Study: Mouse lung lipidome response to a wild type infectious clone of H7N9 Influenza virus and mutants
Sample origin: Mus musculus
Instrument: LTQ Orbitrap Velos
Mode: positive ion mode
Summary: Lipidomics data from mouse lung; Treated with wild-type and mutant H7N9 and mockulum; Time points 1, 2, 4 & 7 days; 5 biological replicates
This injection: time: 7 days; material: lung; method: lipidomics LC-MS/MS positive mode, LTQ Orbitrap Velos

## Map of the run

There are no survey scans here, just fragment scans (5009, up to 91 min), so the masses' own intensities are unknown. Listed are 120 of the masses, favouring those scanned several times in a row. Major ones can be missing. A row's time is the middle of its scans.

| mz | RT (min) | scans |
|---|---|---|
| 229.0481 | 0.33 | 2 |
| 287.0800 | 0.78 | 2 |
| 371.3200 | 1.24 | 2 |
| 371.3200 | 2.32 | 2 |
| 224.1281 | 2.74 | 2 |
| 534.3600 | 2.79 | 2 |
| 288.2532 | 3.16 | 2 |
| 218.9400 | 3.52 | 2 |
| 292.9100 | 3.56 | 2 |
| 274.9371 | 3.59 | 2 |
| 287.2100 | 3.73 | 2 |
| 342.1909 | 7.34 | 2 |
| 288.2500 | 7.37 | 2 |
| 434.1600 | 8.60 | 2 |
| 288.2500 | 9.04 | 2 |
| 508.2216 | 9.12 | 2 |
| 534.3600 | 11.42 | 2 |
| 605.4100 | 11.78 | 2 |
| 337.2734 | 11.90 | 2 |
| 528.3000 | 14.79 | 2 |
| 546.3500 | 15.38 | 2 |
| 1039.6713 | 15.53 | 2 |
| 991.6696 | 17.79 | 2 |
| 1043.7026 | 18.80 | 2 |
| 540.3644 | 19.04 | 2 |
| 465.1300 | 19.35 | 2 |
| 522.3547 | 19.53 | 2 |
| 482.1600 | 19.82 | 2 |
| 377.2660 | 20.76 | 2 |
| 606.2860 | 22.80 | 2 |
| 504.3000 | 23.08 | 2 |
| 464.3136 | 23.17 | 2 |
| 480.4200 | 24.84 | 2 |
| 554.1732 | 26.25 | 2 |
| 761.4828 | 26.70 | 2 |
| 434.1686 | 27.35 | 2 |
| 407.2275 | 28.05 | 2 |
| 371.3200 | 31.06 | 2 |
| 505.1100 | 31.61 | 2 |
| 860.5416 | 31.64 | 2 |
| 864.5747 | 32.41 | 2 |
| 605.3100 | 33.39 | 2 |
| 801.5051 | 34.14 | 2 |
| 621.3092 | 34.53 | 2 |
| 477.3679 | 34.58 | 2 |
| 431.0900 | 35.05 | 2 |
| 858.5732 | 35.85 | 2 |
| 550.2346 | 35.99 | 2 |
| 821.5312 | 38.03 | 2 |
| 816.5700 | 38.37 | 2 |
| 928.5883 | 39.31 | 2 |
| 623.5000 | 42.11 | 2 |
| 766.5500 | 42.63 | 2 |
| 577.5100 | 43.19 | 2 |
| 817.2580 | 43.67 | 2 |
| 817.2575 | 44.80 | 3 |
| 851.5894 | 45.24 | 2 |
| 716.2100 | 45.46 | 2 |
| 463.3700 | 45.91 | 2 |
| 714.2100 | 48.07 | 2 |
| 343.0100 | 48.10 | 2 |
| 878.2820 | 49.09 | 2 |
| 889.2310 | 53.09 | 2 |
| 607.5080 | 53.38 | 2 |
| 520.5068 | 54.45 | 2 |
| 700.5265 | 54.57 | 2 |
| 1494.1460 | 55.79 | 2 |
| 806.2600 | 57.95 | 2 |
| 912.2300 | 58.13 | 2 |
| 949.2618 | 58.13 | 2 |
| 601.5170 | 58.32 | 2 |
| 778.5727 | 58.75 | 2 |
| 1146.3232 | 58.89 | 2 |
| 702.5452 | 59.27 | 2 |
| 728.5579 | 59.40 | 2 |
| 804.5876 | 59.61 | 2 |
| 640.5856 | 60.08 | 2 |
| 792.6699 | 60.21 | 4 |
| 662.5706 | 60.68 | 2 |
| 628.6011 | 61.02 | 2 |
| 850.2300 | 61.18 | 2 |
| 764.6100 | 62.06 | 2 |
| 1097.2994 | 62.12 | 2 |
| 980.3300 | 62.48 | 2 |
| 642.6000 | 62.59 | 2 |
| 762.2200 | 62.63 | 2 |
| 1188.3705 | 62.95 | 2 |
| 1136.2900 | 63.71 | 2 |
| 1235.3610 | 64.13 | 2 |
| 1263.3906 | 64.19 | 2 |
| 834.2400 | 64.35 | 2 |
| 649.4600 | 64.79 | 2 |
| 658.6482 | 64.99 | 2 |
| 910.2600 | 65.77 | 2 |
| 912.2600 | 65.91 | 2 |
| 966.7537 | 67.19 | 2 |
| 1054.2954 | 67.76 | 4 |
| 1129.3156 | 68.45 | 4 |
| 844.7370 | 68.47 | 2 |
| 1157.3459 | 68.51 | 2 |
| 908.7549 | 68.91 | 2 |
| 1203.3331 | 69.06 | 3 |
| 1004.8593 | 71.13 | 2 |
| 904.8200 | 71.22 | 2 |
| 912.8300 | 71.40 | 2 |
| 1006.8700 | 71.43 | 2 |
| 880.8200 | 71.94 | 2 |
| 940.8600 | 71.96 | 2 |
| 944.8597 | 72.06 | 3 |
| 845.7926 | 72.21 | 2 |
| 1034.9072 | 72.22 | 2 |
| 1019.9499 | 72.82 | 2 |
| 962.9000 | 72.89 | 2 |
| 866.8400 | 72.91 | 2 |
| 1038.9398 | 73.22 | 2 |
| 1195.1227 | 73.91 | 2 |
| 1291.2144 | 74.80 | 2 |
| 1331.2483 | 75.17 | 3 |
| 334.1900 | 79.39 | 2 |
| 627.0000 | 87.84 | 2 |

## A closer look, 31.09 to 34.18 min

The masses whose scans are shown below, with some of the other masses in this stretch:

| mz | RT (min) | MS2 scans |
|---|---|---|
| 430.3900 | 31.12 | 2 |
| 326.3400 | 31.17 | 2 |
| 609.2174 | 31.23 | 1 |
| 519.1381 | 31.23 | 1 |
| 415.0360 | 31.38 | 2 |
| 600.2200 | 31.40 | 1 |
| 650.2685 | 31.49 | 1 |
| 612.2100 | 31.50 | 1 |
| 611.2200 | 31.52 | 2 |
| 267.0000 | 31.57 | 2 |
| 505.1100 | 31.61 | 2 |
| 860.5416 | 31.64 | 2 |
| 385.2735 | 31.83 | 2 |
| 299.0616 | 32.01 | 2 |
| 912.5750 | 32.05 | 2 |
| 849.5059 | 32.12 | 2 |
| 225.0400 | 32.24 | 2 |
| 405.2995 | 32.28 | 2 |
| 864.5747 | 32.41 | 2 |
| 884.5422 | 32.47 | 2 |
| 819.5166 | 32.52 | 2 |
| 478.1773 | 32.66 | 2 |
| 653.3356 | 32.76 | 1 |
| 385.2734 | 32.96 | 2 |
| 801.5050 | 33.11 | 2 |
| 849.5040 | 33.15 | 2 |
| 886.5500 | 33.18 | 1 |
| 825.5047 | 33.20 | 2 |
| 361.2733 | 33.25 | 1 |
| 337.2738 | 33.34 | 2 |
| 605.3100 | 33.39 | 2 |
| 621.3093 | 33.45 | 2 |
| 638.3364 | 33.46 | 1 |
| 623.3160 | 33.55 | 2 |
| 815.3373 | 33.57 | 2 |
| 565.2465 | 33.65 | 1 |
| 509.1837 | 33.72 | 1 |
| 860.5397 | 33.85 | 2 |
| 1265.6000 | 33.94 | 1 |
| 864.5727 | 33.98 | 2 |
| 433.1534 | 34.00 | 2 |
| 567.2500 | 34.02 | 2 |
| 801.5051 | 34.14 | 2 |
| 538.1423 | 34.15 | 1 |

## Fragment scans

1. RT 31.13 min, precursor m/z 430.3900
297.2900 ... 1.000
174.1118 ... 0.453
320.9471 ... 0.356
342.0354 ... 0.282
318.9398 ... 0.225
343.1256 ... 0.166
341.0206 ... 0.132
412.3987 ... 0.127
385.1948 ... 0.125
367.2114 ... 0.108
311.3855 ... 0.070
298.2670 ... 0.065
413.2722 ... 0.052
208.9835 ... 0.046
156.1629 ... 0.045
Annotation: The ion is C25H52NO4+. A better scan would help confirm this.

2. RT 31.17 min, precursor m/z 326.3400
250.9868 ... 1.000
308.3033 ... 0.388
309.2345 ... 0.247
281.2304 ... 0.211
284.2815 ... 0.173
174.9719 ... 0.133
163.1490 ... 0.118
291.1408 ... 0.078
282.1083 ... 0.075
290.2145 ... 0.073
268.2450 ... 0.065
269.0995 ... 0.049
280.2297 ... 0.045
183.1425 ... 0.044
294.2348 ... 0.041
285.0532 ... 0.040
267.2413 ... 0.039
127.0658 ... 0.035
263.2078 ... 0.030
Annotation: Ion formula probably C21H44NO+. A better scan would help confirm this. Some main peaks are unassigned, so the spectrum may be mixed.

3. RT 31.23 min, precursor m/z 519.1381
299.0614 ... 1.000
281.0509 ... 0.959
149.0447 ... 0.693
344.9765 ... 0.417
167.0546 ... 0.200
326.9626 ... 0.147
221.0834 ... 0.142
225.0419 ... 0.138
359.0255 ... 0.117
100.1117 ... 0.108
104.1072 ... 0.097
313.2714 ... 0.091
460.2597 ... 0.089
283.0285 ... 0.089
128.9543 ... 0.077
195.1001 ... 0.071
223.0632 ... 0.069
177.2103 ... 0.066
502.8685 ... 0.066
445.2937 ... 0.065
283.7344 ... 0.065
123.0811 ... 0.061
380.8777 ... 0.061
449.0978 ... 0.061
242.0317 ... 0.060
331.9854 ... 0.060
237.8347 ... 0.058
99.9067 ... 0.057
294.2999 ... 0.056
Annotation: Fragments with one fitting formula: 123.0811 C8H11O+, 104.1072 C5H14NO+, 100.1117 C6H14N+.

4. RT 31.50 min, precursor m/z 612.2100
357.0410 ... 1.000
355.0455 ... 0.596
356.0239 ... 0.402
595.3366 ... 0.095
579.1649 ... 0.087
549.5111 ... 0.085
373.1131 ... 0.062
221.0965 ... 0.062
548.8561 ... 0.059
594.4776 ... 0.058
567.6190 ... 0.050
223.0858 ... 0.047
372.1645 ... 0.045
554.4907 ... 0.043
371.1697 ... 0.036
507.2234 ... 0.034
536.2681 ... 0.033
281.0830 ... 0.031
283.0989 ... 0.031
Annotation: Likely siloxane background ion. A better scan would help confirm this. Estimated probability 0.93.

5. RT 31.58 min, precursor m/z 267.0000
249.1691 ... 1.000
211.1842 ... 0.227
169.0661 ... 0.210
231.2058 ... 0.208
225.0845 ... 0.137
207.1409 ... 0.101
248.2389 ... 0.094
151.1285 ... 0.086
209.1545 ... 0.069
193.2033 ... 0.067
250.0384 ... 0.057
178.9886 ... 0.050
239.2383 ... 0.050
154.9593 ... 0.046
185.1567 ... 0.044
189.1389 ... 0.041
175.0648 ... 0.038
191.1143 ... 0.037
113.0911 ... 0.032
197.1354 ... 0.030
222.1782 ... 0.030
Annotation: Likely inorganic or metal-containing ion. A better scan would help confirm this. Estimated probability 0.60.

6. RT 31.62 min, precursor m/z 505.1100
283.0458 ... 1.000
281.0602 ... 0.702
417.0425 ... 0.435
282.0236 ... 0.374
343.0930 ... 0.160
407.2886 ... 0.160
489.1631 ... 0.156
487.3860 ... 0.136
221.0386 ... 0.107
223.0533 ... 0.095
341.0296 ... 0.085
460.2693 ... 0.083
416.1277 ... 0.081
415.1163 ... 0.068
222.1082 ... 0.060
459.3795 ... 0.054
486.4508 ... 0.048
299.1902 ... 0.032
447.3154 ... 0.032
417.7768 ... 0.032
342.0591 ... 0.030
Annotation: Likely siloxane background ion. A better scan would help confirm this. Estimated probability 0.93.

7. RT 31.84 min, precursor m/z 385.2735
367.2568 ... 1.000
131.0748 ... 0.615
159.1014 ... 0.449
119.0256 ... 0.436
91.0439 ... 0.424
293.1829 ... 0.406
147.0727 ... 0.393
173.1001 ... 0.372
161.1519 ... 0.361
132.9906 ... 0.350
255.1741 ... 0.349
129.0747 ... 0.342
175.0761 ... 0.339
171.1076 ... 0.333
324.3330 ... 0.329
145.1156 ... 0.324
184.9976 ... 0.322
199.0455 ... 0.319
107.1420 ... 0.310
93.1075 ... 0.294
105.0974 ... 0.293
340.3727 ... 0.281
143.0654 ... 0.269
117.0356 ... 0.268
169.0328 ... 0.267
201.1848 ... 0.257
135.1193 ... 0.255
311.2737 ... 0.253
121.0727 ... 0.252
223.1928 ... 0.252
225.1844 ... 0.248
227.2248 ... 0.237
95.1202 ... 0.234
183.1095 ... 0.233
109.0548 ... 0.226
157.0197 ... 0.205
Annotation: The ion is C25H37O3+. A better scan would help confirm this. Some main peaks are unassigned, so the spectrum may be mixed.

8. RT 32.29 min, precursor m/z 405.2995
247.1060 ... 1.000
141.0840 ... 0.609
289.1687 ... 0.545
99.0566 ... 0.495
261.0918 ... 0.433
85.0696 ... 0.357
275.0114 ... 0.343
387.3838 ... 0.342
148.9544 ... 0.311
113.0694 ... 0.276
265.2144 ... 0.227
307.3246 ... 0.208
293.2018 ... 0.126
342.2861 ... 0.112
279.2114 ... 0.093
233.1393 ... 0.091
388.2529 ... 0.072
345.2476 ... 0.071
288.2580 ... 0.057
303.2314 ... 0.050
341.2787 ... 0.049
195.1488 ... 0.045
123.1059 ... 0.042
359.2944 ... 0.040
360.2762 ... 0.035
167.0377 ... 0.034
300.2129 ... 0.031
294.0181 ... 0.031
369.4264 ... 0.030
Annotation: Ion formula probably C25H41O4+. A better scan would help confirm this. Some main peaks are unassigned, so the spectrum may be mixed.

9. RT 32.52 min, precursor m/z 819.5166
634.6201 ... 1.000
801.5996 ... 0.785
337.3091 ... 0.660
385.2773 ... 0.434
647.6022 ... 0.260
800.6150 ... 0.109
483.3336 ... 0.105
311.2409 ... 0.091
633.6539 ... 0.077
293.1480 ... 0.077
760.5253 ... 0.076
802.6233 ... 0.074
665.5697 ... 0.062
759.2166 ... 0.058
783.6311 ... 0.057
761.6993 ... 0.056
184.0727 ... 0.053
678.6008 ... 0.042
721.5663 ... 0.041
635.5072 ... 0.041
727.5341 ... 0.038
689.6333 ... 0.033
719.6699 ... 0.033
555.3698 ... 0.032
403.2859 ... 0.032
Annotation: Ion formula probably C46H76O10P+. Some main peaks are unassigned, so the spectrum may be mixed.

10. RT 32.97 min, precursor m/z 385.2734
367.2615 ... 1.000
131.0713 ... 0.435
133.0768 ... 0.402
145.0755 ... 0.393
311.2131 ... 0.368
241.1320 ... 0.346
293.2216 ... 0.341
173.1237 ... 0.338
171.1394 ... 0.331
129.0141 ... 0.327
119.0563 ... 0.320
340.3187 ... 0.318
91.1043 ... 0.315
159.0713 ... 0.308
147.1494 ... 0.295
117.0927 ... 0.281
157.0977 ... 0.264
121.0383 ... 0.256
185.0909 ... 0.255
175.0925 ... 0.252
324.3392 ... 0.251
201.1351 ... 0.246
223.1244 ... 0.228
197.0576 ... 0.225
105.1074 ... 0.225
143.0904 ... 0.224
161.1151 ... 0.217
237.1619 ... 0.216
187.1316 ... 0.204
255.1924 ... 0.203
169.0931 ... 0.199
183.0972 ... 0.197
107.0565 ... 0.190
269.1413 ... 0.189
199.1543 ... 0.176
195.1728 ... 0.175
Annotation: Ion formula probably C25H37O3+. Some main peaks are unassigned, so the spectrum may be mixed.

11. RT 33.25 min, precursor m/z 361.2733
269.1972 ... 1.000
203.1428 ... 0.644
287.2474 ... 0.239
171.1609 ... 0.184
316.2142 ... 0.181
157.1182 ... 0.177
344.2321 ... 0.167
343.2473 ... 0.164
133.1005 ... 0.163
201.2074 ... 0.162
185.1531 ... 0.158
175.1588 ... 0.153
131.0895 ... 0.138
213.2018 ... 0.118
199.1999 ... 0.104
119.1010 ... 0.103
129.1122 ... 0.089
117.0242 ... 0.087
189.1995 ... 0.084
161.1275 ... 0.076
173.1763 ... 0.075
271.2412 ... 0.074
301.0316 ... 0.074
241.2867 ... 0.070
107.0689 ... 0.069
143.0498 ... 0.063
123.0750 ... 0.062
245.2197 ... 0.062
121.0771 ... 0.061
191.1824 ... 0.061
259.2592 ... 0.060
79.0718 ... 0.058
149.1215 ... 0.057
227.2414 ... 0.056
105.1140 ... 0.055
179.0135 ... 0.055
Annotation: Ion formula probably C23H37O3+. Some main peaks are unassigned, so the spectrum may be mixed.

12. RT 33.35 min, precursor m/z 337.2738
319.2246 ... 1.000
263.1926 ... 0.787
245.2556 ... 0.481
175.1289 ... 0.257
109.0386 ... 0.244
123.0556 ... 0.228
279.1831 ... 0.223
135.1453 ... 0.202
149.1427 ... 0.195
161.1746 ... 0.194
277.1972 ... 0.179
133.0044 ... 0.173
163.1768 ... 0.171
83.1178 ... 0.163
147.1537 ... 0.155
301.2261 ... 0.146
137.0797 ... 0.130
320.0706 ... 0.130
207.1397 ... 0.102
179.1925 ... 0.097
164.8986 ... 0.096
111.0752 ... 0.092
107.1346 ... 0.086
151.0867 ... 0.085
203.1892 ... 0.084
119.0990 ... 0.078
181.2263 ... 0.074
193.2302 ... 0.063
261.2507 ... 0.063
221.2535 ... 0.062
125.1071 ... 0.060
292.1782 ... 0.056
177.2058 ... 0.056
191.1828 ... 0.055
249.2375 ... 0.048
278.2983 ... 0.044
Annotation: The ion is C21H37O3+. A better scan would help confirm this. Some main peaks are unassigned, so the spectrum may be mixed.

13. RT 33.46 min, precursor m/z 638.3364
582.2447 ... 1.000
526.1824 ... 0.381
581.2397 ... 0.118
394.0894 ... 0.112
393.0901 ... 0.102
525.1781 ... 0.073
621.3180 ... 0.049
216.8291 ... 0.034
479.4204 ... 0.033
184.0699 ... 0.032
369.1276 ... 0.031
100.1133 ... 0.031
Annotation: Ion formula probably C33H54NO7P2+. This ion alone may not settle the call. Some main peaks are unassigned, so the spectrum may be mixed.

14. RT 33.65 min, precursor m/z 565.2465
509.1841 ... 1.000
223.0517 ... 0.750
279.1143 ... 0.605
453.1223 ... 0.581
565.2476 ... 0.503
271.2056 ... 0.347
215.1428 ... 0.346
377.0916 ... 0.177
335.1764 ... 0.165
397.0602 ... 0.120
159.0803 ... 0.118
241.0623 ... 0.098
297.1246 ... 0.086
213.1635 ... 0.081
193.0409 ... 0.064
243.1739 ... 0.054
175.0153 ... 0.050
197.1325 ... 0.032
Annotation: Ion formula probably C29H43O7P2+. Estimated probability 0.58.
Peak formulas, by exact mass: 159.0803: C11H11O+; 175.0153: C6H8O4P+; 213.1635: C16H21+; 215.1428: C15H19O+; 223.0517: C11H12O3P+; 241.0623: C11H14O4P+; 243.1739: C17H23O+; 271.2056: C19H27O+; 279.1143: C15H20O3P+; 297.1246: C15H22O4P+; 335.1764: C19H28O3P+; 377.0916: C15H23O7P2+; 397.0602: C17H19O7P2+; 453.1223: C21H27O7P2+; 509.1841: C25H35O7P2+ (loss of C4H8); 565.2476: precursor

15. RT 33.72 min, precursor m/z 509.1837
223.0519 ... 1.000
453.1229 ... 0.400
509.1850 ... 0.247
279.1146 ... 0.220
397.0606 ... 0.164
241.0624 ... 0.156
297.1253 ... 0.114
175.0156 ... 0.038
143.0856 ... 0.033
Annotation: Likely metal adduct ion. Estimated probability 0.66.

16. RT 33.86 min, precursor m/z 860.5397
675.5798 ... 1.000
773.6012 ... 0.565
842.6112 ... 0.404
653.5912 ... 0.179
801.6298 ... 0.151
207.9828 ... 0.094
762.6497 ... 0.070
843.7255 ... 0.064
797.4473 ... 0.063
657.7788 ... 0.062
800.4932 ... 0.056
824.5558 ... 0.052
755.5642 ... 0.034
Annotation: Ion formula probably C46H80NNaO10P+. This ion alone may not settle the call.

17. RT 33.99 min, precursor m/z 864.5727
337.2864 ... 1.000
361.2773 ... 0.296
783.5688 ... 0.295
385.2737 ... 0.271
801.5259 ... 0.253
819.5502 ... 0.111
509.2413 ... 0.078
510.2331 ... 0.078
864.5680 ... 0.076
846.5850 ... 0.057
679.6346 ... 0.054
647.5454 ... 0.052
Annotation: Ion formula probably C48H83NO10P+. Estimated probability 0.52.
Peak formulas, by exact mass: 337.2864: C18H42O3P+; 361.2773: C26H35N+•; 385.2737: C25H37O3+; 819.5502: C47H80O9P+ (loss of CH3NO); 864.5680: precursor

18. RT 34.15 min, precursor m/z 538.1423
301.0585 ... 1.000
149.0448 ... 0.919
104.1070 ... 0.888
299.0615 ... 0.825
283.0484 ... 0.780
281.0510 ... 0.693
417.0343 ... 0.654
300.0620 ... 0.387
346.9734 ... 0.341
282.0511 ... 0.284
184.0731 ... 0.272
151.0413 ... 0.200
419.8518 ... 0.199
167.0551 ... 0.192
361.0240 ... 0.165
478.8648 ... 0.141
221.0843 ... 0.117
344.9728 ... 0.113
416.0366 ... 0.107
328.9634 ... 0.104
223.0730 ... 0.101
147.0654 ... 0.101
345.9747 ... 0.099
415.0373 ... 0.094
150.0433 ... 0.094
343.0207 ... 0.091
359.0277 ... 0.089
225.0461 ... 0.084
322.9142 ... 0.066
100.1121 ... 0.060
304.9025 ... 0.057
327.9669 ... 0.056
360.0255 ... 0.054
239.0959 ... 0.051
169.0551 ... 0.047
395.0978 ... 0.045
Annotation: Fragments with one fitting formula: 104.1070 C5H14NO+, 100.1121 C6H14N+.

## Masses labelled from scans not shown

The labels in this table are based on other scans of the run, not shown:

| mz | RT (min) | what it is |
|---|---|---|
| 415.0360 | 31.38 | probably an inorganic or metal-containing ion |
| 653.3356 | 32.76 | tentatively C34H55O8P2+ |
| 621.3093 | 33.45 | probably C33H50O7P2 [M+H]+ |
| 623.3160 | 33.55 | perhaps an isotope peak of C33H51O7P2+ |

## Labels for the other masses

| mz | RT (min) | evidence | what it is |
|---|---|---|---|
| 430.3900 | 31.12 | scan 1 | probably C25H52NO4+ |
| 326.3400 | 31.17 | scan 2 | tentatively C21H44NO+ (the spectrum may be mixed) |
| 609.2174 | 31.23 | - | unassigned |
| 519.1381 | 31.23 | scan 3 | unassigned |
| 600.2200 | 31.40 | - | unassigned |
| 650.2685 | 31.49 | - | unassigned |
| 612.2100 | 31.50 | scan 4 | probably a siloxane background ion |
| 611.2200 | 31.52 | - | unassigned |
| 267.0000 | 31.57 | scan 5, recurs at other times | probably an inorganic or metal-containing ion (perhaps background, or a peak's tail) |
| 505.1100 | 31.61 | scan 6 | probably a siloxane background ion |
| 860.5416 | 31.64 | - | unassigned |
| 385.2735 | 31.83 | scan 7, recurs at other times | probably C25H37O3+ (the spectrum may be mixed) (perhaps background, or a peak's tail) |
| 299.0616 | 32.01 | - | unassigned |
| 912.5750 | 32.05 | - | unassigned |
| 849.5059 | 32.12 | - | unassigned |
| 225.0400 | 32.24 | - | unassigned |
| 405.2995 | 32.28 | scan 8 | tentatively C25H41O4+ (the spectrum may be mixed) |
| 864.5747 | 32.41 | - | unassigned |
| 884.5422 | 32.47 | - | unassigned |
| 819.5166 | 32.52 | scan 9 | tentatively C46H76O10P+ (the spectrum may be mixed) |
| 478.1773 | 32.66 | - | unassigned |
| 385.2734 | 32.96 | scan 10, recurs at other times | tentatively C25H37O3+ (the spectrum may be mixed) (perhaps background, or a peak's tail) |
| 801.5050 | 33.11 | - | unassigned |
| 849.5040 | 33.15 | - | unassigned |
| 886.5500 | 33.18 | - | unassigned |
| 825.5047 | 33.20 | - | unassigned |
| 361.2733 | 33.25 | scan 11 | tentatively C23H37O3+ (the spectrum may be mixed) |
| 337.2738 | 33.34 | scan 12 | probably C21H37O3+ (the spectrum may be mixed) |
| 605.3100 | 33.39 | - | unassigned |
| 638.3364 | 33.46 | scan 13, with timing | probably [M+NH4]+ of the molecule that gives 621.3093 (C33H50O7P2) |
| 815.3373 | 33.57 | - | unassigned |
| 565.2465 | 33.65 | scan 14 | tentatively C29H43O7P2+ |
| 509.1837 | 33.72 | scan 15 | probably a metal adduct ion |
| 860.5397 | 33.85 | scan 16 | tentatively C46H80NNaO10P+ |
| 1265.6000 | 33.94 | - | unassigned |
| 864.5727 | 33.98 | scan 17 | tentatively C48H83NO10P+ |
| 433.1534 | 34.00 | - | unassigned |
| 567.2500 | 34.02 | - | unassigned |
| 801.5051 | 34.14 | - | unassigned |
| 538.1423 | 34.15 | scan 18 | unassigned |

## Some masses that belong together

- At 33.45 min, 2 masses probably come from one molecule, C33H50O7P2: 621.3093 [M+H]+ and 638.3364 [M+NH4]+.